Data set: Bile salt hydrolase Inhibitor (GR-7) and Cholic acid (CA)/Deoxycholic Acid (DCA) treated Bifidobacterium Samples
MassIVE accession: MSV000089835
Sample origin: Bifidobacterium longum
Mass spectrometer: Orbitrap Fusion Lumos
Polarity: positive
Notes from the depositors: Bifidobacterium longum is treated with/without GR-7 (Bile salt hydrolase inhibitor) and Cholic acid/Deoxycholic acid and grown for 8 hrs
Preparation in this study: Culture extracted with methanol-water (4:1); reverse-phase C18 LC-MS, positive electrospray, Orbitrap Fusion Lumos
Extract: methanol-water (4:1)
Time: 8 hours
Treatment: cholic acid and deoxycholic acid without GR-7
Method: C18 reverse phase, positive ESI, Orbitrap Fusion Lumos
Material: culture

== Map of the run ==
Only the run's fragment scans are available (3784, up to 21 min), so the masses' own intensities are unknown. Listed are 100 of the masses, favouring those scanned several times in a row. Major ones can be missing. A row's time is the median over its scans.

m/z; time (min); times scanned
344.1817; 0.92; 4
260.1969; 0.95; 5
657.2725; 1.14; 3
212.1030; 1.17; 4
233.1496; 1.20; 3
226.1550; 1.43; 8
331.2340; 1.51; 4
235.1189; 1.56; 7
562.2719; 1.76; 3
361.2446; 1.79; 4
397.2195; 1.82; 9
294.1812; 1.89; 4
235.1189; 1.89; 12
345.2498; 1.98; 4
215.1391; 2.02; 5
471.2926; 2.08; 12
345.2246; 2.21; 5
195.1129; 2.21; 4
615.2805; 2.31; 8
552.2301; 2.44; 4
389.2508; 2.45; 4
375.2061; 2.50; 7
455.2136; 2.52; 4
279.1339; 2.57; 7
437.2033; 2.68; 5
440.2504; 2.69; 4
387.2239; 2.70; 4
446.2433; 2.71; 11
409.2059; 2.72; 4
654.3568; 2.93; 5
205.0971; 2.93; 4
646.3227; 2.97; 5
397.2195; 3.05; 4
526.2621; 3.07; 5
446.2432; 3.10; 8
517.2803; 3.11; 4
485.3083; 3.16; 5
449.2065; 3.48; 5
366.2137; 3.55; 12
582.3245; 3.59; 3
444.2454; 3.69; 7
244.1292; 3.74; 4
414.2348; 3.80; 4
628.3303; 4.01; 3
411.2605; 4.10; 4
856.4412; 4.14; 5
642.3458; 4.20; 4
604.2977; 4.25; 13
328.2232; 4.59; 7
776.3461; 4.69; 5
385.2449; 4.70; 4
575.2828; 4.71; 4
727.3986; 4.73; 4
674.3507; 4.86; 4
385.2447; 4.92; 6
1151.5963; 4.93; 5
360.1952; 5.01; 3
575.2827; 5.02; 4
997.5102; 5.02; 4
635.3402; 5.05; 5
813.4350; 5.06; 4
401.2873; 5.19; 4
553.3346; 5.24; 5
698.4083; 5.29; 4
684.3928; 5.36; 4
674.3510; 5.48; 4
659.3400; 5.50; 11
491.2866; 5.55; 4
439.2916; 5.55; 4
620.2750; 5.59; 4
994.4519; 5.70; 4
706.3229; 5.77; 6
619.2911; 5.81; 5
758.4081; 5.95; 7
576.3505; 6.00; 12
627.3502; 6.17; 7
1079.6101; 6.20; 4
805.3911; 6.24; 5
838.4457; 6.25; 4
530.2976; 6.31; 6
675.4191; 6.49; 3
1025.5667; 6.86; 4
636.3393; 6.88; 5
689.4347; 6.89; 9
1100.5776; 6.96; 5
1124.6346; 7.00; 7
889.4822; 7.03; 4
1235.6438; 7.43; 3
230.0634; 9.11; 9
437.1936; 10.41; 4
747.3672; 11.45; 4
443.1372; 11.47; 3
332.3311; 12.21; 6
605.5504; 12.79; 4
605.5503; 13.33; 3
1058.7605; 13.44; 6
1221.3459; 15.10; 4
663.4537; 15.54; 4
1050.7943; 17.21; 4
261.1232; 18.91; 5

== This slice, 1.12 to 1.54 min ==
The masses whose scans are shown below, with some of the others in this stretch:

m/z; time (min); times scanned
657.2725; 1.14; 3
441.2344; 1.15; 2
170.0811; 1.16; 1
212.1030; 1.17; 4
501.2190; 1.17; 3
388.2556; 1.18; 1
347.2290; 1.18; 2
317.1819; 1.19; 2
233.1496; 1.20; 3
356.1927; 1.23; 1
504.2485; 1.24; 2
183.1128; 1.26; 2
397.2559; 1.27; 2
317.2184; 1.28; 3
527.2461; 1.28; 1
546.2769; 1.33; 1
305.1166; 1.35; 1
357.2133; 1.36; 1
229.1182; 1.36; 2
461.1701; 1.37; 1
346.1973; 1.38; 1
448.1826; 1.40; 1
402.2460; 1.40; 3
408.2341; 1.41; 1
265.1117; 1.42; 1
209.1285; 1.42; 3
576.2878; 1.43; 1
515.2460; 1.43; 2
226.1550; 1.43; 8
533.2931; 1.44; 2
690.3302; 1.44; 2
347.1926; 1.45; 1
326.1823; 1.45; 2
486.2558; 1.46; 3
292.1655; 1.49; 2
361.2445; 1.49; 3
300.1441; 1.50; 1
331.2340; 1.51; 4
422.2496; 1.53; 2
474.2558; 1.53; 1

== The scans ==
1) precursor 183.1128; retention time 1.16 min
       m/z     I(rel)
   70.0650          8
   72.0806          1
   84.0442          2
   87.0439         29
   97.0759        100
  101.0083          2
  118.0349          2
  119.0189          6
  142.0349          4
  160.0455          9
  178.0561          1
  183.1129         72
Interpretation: Ion formula C9H15N2O2+; adduct and structure open.
Peak assignments:
  m/z 70.0650 C4H8N+ loss of C5H7NO2
  m/z 87.0439 C4H7O2+ loss of C5H8N2
  m/z 97.0759 C5H9N2+ loss of C4H6O2
  m/z 183.1129 C9H15N2O2+ (precursor)

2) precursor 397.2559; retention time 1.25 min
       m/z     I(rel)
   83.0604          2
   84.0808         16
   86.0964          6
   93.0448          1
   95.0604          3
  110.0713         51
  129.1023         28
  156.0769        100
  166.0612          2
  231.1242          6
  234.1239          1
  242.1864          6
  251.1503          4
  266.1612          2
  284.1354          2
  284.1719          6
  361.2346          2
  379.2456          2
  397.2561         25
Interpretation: Tentatively CC(C)CC(NC(=O)C(N)CCCCN)C(=O)NC(Cc1cnc[nH]1)C(=O)O or a related isomer (C18H32N6O4, [M+H]+). Class: Polypeptides.
Ranked candidates for C18H32N6O4 [M+H]+:
  CC(C)CC(NC(=O)C(N)CCCCN)C(=O)NC(Cc1cnc[nH]1)C(=O)O (0.14)
  CCC(C)C(NC(=O)C(N)CCCCN)C(=O)NC(Cc1cnc[nH]1)C(=O)O (0.12)
  other (0.74)
Peak assignments:
  m/z 84.0808 C5H10N+
  m/z 86.0964 C5H12N+
  m/z 110.0713 C5H8N3+
  m/z 129.1023 C6H13N2O+
  m/z 156.0769 C6H10N3O2+
  m/z 242.1864 C12H24N3O2+ loss of C6H9N3O2
  m/z 284.1719 C12H22N5O3+ loss of C6H11NO
  m/z 397.2561 C18H33N6O4+ (precursor)

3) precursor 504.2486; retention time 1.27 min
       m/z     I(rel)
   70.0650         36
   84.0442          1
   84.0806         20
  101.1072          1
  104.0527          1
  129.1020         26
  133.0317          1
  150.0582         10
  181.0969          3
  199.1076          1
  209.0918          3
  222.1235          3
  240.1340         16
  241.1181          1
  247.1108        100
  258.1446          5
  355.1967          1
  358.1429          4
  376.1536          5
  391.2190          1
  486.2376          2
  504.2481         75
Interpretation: C21H38N5O7S+; most likely C21H37N5O7S as [M+H]+. No structure assigned. Class: Polypeptides.
Ranked candidates for C21H37N5O7S [M+H]+:
  CSCCC(NC(=O)C1CCCN1C(=O)C(CCC(=O)O)NC(=O)C(N)CCCCN)C(=O)O (in silico) (0.22)
  other (0.78)
Peak assignments:
  m/z 70.0650 C4H8N+
  m/z 84.0806 C5H10N+
  m/z 129.1020 C6H13N2O+
  m/z 150.0582 C5H12NO2S+
  m/z 240.1340 C11H18N3O3+
  m/z 258.1446 C11H20N3O4+
  m/z 376.1536 C15H26N3O6S+ loss of C6H12N2O
  m/z 504.2481 C21H38N5O7S+ (precursor)

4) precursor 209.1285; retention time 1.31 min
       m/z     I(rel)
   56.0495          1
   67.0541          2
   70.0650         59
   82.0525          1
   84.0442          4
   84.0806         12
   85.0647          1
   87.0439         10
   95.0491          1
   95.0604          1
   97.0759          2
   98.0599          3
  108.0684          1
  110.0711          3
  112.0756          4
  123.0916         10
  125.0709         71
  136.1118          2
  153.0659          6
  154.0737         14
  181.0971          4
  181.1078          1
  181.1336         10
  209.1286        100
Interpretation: Ion formula C11H17N2O2+; adduct and structure open. Class: Carboxylic acids and derivatives.
Peak assignments:
  m/z 70.0650 C4H8N+ loss of C7H9NO2
  m/z 84.0442 C4H6NO+ loss of C7H11NO
  m/z 84.0806 C5H10N+ loss of C6H7NO2
  m/z 87.0439 C4H7O2+ loss of C7H10N2
  m/z 112.0756 C6H10NO+ loss of C5H7NO
  m/z 123.0916 C7H11N2+ loss of C4H6O2
  m/z 125.0709 C6H9N2O+ loss of C5H8O
  m/z 153.0659 C7H9N2O2+ loss of C4H8
  m/z 154.0737 C7H10N2O2+•
  m/z 181.0971 C9H13N2O2+ loss of C2H4
  m/z 181.1336 C10H17N2O+ loss of CO
  m/z 209.1286 C11H17N2O2+ (precursor)

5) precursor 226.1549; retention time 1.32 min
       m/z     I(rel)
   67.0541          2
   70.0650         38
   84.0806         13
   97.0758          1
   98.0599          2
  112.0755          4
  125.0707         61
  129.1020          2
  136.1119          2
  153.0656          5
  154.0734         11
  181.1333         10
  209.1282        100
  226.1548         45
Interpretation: C11H20N3O2+; most likely C11H19N3O2 as [M+H]+. No structure assigned. Class: Carboxylic acids and derivatives.
Peak assignments:
  m/z 70.0650 C4H8N+ loss of C7H12N2O2
  m/z 84.0806 C5H10N+ loss of C6H10N2O2
  m/z 112.0755 C6H10NO+ loss of C5H10N2O
  m/z 125.0707 C6H9N2O+ loss of C5H11NO
  m/z 153.0656 C7H9N2O2+ loss of C4H11N
  m/z 154.0734 C7H10N2O2+•
  m/z 181.1333 C10H17N2O+ loss of CH3NO
  m/z 209.1282 C11H17N2O2+ loss of NH3
  m/z 226.1548 C11H20N3O2+ (precursor)

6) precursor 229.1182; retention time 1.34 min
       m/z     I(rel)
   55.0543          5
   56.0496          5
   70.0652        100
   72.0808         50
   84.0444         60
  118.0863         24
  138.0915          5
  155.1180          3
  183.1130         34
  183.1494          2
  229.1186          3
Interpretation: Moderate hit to Pyroglutamylvaline, CC(C)C(NC(=O)C1CCC(=O)N1)C(=O)O; C10H16N2O4 as [M+H]+. The formula is firmer than the structure. Class: Carboxylic acids and derivatives.
Peak assignments:
  m/z 55.0543 C4H7+ loss of C6H10N2O4
  m/z 56.0496 C3H6N+ loss of C7H11NO4
  m/z 70.0652 C4H8N+ loss of C6H9NO4
  m/z 72.0808 C4H10N+ loss of C6H7NO4
  m/z 84.0444 C4H6NO+ loss of C6H11NO3
  m/z 118.0863 C5H12NO2+ loss of C5H5NO2
  m/z 138.0915 C8H12NO+ loss of C2H5NO3
  m/z 155.1180 C8H15N2O+ loss of C2H2O3
  m/z 183.1130 C9H15N2O2+ loss of CH2O2
  m/z 229.1186 C10H17N2O4+ (precursor)

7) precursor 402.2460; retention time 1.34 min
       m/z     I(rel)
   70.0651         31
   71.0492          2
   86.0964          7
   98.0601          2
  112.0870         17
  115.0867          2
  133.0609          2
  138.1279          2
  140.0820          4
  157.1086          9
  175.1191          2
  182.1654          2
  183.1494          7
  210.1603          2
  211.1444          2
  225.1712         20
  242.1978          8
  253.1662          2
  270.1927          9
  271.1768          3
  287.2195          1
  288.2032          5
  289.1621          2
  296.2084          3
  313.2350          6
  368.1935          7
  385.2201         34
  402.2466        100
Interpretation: C16H32N7O5+; most likely C16H31N7O5 as [M+H]+. No structure assigned. Class: Polypeptides.
Peak assignments:
  m/z 70.0651 C4H8N+
  m/z 71.0492 C4H7O+
  m/z 86.0964 C5H12N+
  m/z 98.0601 C5H8NO+
  m/z 112.0870 C5H10N3+
  m/z 115.0867 C5H11N2O+
  m/z 133.0609 C4H9N2O3+
  m/z 138.1279 C9H16N+
  m/z 140.0820 C6H10N3O+
  m/z 157.1086 C6H13N4O+
  m/z 175.1191 C6H15N4O2+
  m/z 182.1654 C10H20N3+
  m/z 183.1494 C10H19N2O+
  m/z 210.1603 C11H20N3O+ loss of C5H12N4O4
  m/z 211.1444 C11H19N2O2+ loss of C5H13N5O3
  m/z 225.1712 C11H21N4O+ loss of C5H11N3O4
  m/z 242.1978 C11H24N5O+ loss of C5H8N2O4
  m/z 253.1662 C12H21N4O2+ loss of C4H11N3O3
  m/z 270.1927 C12H24N5O2+ loss of C4H8N2O3
  m/z 271.1768 C12H23N4O3+ loss of C4H9N3O2
  m/z 287.2195 C12H27N6O2+ loss of C4H5NO3
  m/z 288.2032 C12H26N5O3+ loss of C4H6N2O2
  m/z 289.1621 C10H21N6O4+ loss of C6H11NO
  m/z 296.2084 C14H26N5O2+ loss of C2H6N2O3
  m/z 313.2350 C14H29N6O2+ loss of C2H3NO3
  m/z 385.2201 C16H29N6O5+ loss of NH3
  m/z 402.2466 C16H32N7O5+ (precursor)

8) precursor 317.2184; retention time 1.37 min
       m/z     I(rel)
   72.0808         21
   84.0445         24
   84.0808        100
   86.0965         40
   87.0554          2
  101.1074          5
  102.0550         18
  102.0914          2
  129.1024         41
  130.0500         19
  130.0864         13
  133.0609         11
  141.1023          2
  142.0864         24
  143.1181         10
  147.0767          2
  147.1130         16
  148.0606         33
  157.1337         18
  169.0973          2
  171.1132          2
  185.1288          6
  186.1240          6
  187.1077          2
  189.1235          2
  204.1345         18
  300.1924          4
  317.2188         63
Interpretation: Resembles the [M+H]+ spectrum of Lysyl-Isoleucine (CCC(C)C(NC(=O)C(N)CCCCN)C(=O)O, m/z 260.1969); the precursor differs by +C2H3NO. So [M+H]+ of C14H28N4O4. The link is tentative.
Peak assignments:
  m/z 72.0808 C4H10N+
  m/z 84.0445 C4H6NO+
  m/z 84.0808 C5H10N+
  m/z 86.0965 C5H12N+
  m/z 101.1074 C5H13N2+
  m/z 102.0550 C4H8NO2+
  m/z 129.1024 C6H13N2O+ loss of C8H16N2O3
  m/z 130.0500 C5H8NO3+ loss of C9H21N3O
  m/z 130.0864 C6H12NO2+ loss of C8H17N3O2
  m/z 141.1023 C7H13N2O+ loss of C7H16N2O3
  m/z 143.1181 C7H15N2O+ loss of C7H14N2O3
  m/z 147.0767 C5H11N2O3+ loss of C9H18N2O
  m/z 147.1130 C6H15N2O2+ loss of C8H14N2O2
  m/z 148.0606 C5H10NO4+ loss of C9H19N3
  m/z 171.1132 C8H15N2O2+ loss of C6H14N2O2
  m/z 186.1240 C8H16N3O2+ loss of C6H13NO2
  m/z 187.1077 C8H15N2O3+ loss of C6H14N2O
  m/z 189.1235 C8H17N2O3+ loss of C6H12N2O
  m/z 204.1345 C8H18N3O3+ loss of C6H11NO
  m/z 300.1924 C14H26N3O4+ loss of NH3
  m/z 317.2188 C14H29N4O4+ (precursor)

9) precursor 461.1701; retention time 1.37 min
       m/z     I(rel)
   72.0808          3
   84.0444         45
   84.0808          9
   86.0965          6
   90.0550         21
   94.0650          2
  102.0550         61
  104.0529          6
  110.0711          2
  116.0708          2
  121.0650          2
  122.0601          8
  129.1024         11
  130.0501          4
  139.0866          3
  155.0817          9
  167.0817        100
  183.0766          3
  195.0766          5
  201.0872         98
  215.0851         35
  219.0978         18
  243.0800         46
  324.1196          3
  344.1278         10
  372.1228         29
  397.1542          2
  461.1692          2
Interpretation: C18H29N4O8S+; most likely C18H28N4O8S as [M+H]+. No structure assigned.
Ranked candidates for C18H28N4O8S [M+H]+:
  CSCCC(NC(=O)C1CCC(=O)N1)C(=O)NC(CCC(=O)O)C(=O)NC(C)C(=O)O (in silico) (0.13)
  other (0.87)
Peak assignments:
  m/z 84.0444 C4H6NO+
  m/z 84.0808 C5H10N+
  m/z 86.0965 C5H12N+
  m/z 90.0550 C3H8NO2+
  m/z 102.0550 C4H8NO2+
  m/z 104.0529 C4H10NS+
  m/z 122.0601 C7H8NO+
  m/z 129.1024 C6H13N2O+
  m/z 130.0501 C5H8NO3+
  m/z 155.0817 C7H11N2O2+
  m/z 167.0817 C8H11N2O2+
  m/z 195.0766 C9H11N2O3+
  m/z 201.0872 C8H13N2O4+
  m/z 219.0978 C8H15N2O5+
  m/z 344.1278 C14H22N3O5S+ loss of C4H7NO3
  m/z 372.1228 C15H22N3O6S+ loss of C3H7NO2
  m/z 461.1692 C18H29N4O8S+ (precursor)

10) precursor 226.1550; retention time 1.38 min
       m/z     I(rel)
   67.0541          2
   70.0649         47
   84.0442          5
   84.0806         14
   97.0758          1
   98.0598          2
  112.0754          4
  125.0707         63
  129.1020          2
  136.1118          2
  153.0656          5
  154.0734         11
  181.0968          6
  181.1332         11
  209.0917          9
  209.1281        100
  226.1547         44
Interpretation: C11H20N3O2+; most likely C11H19N3O2 as [M+H]+. No structure assigned. Class: Carboxylic acids and derivatives.
Peak assignments:
  m/z 70.0649 C4H8N+ loss of C7H12N2O2
  m/z 84.0442 C4H6NO+ loss of C7H14N2O
  m/z 84.0806 C5H10N+ loss of C6H10N2O2
  m/z 112.0754 C6H10NO+ loss of C5H10N2O
  m/z 125.0707 C6H9N2O+ loss of C5H11NO
  m/z 153.0656 C7H9N2O2+ loss of C4H11N
  m/z 154.0734 C7H10N2O2+•
  m/z 181.0968 C9H13N2O2+ loss of C2H7N
  m/z 181.1332 C10H17N2O+ loss of CH3NO
  m/z 209.1281 C11H17N2O2+ loss of NH3
  m/z 226.1547 C11H20N3O2+ (precursor)

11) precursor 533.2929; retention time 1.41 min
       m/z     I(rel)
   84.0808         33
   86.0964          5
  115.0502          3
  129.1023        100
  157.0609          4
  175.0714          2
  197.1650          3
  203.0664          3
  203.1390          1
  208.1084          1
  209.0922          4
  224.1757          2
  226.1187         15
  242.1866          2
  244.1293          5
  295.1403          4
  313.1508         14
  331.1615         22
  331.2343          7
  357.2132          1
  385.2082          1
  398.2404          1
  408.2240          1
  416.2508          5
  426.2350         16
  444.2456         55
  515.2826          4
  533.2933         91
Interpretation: C22H41N6O9+; most likely C22H40N6O9 as [M+H]+. No structure assigned. Class: Carboxylic acids and derivatives.
Peak assignments:
  m/z 84.0808 C5H10N+
  m/z 86.0964 C5H12N+
  m/z 129.1023 C6H13N2O+
  m/z 157.0609 C6H9N2O3+
  m/z 209.0922 C10H13N2O3+
  m/z 226.1187 C10H16N3O3+
  m/z 244.1293 C10H18N3O4+
  m/z 295.1403 C13H19N4O4+
  m/z 313.1508 C13H21N4O5+
  m/z 331.1615 C13H23N4O6+
  m/z 331.2343 C15H31N4O4+
  m/z 416.2508 C18H34N5O6+ loss of C4H7NO3
  m/z 426.2350 C19H32N5O6+ loss of C3H9NO3
  m/z 444.2456 C19H34N5O7+ loss of C3H7NO2
  m/z 533.2933 C22H41N6O9+ (precursor)

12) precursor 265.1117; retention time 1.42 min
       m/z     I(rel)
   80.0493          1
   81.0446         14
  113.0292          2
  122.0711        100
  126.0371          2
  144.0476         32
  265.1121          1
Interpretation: Level 2: Thiamine | C12H17N4OS | [M]+ | Cc1ncc(C[n+]2csc(CCO)c2C)c(=N)[nH]1. Compound class: Organoheterocyclic compounds / Diazines.
Peak assignments:
  m/z 80.0493 C5H6N+ loss of C7H11N3OS
  m/z 81.0446 C4H5N2+ loss of C8H12N2OS
  m/z 122.0711 C6H8N3+ (*Cc1cnc(C)[nH]c1=N)
  m/z 126.0371 C6H8NS+ loss of C6H9N3O
  m/z 144.0476 C6H10NOS+ loss of C6H7N3
  m/z 265.1121 C12H17N4OS+ (precursor)

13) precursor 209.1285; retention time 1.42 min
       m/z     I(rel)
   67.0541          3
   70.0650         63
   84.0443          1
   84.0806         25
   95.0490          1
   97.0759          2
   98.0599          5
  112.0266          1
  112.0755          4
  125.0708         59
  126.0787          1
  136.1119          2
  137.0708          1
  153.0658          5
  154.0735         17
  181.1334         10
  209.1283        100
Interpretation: Appears at about the same time as scan 5, and together they fit one molecule, C11H19N3O2, as [M+H]+ there and [M+H-NH3]+ here. So this ion is probably C11H17N2O2+.
Peak assignments:
  m/z 67.0541 C5H7+ loss of C6H10N2O2
  m/z 70.0650 C4H8N+ loss of C7H9NO2
  m/z 84.0806 C5H10N+ loss of C6H7NO2
  m/z 98.0599 C5H8NO+ loss of C6H9NO
  m/z 112.0755 C6H10NO+ loss of C5H7NO
  m/z 125.0708 C6H9N2O+ loss of C5H8O
  m/z 153.0658 C7H9N2O2+ loss of C4H8
  m/z 154.0735 C7H10N2O2+•
  m/z 181.1334 C10H17N2O+ loss of CO
  m/z 209.1283 C11H17N2O2+ (precursor)

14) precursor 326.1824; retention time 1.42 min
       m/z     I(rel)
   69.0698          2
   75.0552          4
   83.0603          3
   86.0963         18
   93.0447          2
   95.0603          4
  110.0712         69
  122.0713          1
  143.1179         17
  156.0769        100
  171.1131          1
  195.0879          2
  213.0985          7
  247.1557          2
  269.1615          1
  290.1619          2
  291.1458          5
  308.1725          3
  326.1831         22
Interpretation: Tentatively CCC(C)C(NC(=O)CN)C(=O)NC(Cc1cnc[nH]1)C(=O)O or a related isomer (C14H23N5O4, [M+H]+). Class: Polypeptides.
Ranked candidates for C14H23N5O4 [M+H]+:
  CCC(C)C(NC(=O)CN)C(=O)NC(Cc1cnc[nH]1)C(=O)O (0.38)
  CC(C)CC(NC(=O)CN)C(=O)NC(Cc1cnc[nH]1)C(=O)O (0.05)
  other (0.57)
Peak assignments:
  m/z 86.0963 C5H12N+
  m/z 95.0603 C5H7N2+
  m/z 110.0712 C5H8N3+
  m/z 143.1179 C7H15N2O+ loss of C7H9N3O3
  m/z 156.0769 C6H10N3O2+ loss of C8H14N2O2
  m/z 213.0985 C8H13N4O3+ loss of C6H11NO
  m/z 291.1458 C14H19N4O3+ loss of H2O + NH3
  m/z 326.1831 C14H24N5O4+ (precursor)

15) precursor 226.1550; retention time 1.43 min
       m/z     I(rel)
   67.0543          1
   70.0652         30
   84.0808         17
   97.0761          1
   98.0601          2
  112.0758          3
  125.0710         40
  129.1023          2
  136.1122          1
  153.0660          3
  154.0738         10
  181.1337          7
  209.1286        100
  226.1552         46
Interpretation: C11H20N3O2+; most likely C11H19N3O2 as [M+H]+. No structure assigned. Class: Carboxylic acids and derivatives.
Peak assignments:
  m/z 70.0652 C4H8N+ loss of C7H12N2O2
  m/z 84.0808 C5H10N+ loss of C6H10N2O2
  m/z 125.0710 C6H9N2O+ loss of C5H11NO
  m/z 154.0738 C7H10N2O2+•
  m/z 181.1337 C10H17N2O+ loss of CH3NO
  m/z 209.1286 C11H17N2O2+ loss of NH3
  m/z 226.1552 C11H20N3O2+ (precursor)

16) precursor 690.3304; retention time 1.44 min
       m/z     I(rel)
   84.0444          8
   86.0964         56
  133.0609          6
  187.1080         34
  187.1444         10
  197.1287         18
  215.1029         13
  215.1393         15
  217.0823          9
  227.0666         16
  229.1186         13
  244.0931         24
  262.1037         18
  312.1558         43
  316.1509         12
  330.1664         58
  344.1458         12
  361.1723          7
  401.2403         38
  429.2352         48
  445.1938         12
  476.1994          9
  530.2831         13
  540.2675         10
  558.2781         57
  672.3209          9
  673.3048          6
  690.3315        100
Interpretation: C28H48N7O13+; most likely C28H47N7O13 as [M+H]+. No structure assigned.
Peak assignments:
  m/z 84.0444 C4H6NO+
  m/z 86.0964 C5H12N+
  m/z 133.0609 C4H9N2O3+
  m/z 187.1080 C8H15N2O3+
  m/z 187.1444 C9H19N2O2+
  m/z 197.1287 C10H17N2O2+
  m/z 215.1393 C10H19N2O3+
  m/z 361.1723 C14H25N4O7+
  m/z 401.2403 C20H35NO7+•
  m/z 672.3209 C28H46N7O12+ loss of H2O
  m/z 673.3048 C28H45N6O13+ loss of NH3
  m/z 690.3315 C28H48N7O13+ (precursor)

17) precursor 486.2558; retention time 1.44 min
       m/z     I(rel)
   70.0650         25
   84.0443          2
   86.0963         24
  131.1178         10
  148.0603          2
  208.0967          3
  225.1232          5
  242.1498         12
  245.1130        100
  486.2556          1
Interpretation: Ion formula C21H36N5O8+; adduct and structure open.
Peak assignments:
  m/z 70.0650 C4H8N+
  m/z 86.0963 C5H12N+
  m/z 131.1178 C6H15N2O+
  m/z 225.1232 C11H17N2O3+
  m/z 242.1498 C11H20N3O3+
  m/z 245.1130 C10H17N2O5+
  m/z 486.2556 C21H36N5O8+ (precursor)

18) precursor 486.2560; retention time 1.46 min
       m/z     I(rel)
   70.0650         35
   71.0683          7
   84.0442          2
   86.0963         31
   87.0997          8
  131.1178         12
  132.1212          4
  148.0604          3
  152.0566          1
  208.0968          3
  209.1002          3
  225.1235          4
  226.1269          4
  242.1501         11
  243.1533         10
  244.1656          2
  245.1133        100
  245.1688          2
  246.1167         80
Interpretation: Ion formula C21H36N5O8+; adduct and structure open.
Peak assignments:
  m/z 70.0650 C4H8N+
  m/z 86.0963 C5H12N+
  m/z 131.1178 C6H15N2O+
  m/z 242.1501 C11H20N3O3+
  m/z 245.1133 C10H17N2O5+

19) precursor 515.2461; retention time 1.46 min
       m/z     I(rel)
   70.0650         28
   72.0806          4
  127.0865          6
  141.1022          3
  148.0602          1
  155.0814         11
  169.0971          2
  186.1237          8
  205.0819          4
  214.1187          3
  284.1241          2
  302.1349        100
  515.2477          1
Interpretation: C21H35N6O9+; most likely C21H34N6O9 as [M+H]+. No structure assigned. Class: Carboxylic acids and derivatives.
Ranked candidates for C21H34N6O9 [M+H]+:
  CC(C)C(NC(=O)C(N)CC(N)=O)C(=O)N1CCCC1C(=O)NCC(=O)NC(CCC(=O)O)C(=O)O (in silico) (0.21)
  other (0.79)
Peak assignments:
  m/z 70.0650 C4H8N+
  m/z 127.0865 C6H11N2O+
  m/z 155.0814 C7H11N2O2+
  m/z 186.1237 C8H16N3O2+
  m/z 205.0819 C7H13N2O5+
  m/z 302.1349 C12H20N3O6+
  m/z 515.2477 C21H35N6O9+ (precursor)

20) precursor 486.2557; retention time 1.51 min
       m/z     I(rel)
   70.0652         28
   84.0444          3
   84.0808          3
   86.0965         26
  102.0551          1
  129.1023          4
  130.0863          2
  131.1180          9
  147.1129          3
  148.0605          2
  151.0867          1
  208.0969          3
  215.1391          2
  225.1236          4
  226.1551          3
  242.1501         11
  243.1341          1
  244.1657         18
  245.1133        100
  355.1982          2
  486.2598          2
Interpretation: Ion formula C21H36N5O8+; adduct and structure open.
Peak assignments:
  m/z 70.0652 C4H8N+
  m/z 86.0965 C5H12N+
  m/z 131.1180 C6H15N2O+
  m/z 225.1236 C11H17N2O3+
  m/z 242.1501 C11H20N3O3+
  m/z 244.1657 C11H22N3O3+
  m/z 245.1133 C10H17N2O5+
  m/z 486.2598 C21H36N5O8+ (precursor)

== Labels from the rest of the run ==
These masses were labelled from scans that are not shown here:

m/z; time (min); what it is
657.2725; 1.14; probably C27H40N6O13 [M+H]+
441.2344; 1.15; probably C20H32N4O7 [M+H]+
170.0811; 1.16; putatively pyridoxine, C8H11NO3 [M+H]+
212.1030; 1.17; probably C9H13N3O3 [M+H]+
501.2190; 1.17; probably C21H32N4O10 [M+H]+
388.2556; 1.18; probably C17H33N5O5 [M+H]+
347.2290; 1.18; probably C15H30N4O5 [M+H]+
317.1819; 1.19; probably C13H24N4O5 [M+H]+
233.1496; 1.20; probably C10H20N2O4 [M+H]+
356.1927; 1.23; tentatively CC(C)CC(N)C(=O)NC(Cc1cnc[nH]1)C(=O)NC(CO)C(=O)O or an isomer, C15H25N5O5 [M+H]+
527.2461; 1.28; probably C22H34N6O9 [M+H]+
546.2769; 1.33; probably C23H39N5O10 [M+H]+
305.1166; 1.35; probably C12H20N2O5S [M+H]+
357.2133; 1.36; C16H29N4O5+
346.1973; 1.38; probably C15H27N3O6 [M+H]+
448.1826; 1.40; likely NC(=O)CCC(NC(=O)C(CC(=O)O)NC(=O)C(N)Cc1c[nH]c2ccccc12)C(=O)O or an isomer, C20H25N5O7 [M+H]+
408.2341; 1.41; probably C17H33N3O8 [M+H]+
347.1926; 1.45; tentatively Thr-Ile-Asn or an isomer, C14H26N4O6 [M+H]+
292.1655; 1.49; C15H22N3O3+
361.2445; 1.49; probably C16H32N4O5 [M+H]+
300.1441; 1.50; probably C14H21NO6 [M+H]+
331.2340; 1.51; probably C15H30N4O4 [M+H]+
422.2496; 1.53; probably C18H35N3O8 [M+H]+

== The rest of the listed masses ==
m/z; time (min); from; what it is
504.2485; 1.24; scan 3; probably C21H37N5O7S [M+H]+
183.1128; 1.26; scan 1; C9H15N2O2+
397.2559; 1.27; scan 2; tentatively CC(C)CC(NC(=O)C(N)CCCCN)C(=O)NC(Cc1cnc[nH]1)C(=O)O or an isomer, C18H32N6O4 [M+H]+
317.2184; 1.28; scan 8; probably C14H28N4O4 [M+H]+
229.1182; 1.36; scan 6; tentatively Pyroglutamylvaline or an isomer, C10H16N2O4 [M+H]+
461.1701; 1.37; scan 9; probably C18H28N4O8S [M+H]+
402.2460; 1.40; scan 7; probably C16H31N7O5 [M+H]+
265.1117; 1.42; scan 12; putatively Thiamine, C12H17N4OS [M]+
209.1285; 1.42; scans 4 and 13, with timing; probably [M+H-NH3]+ of the molecule that gives 226.1550 (C11H19N3O2)
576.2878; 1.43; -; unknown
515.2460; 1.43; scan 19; probably C21H34N6O9 [M+H]+
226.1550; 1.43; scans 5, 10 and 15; probably C11H19N3O2 [M+H]+
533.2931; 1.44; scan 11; probably C22H40N6O9 [M+H]+
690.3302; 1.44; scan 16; probably C28H47N7O13 [M+H]+
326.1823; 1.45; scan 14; tentatively CCC(C)C(NC(=O)CN)C(=O)NC(Cc1cnc[nH]1)C(=O)O or an isomer, C14H23N5O4 [M+H]+
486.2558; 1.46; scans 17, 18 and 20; C21H36N5O8+
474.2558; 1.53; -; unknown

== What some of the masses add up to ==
- At 1.43 min, 2 masses probably come from one molecule, C11H19N3O2: 226.1550 [M+H]+ and 209.1285 [M+H-NH3]+.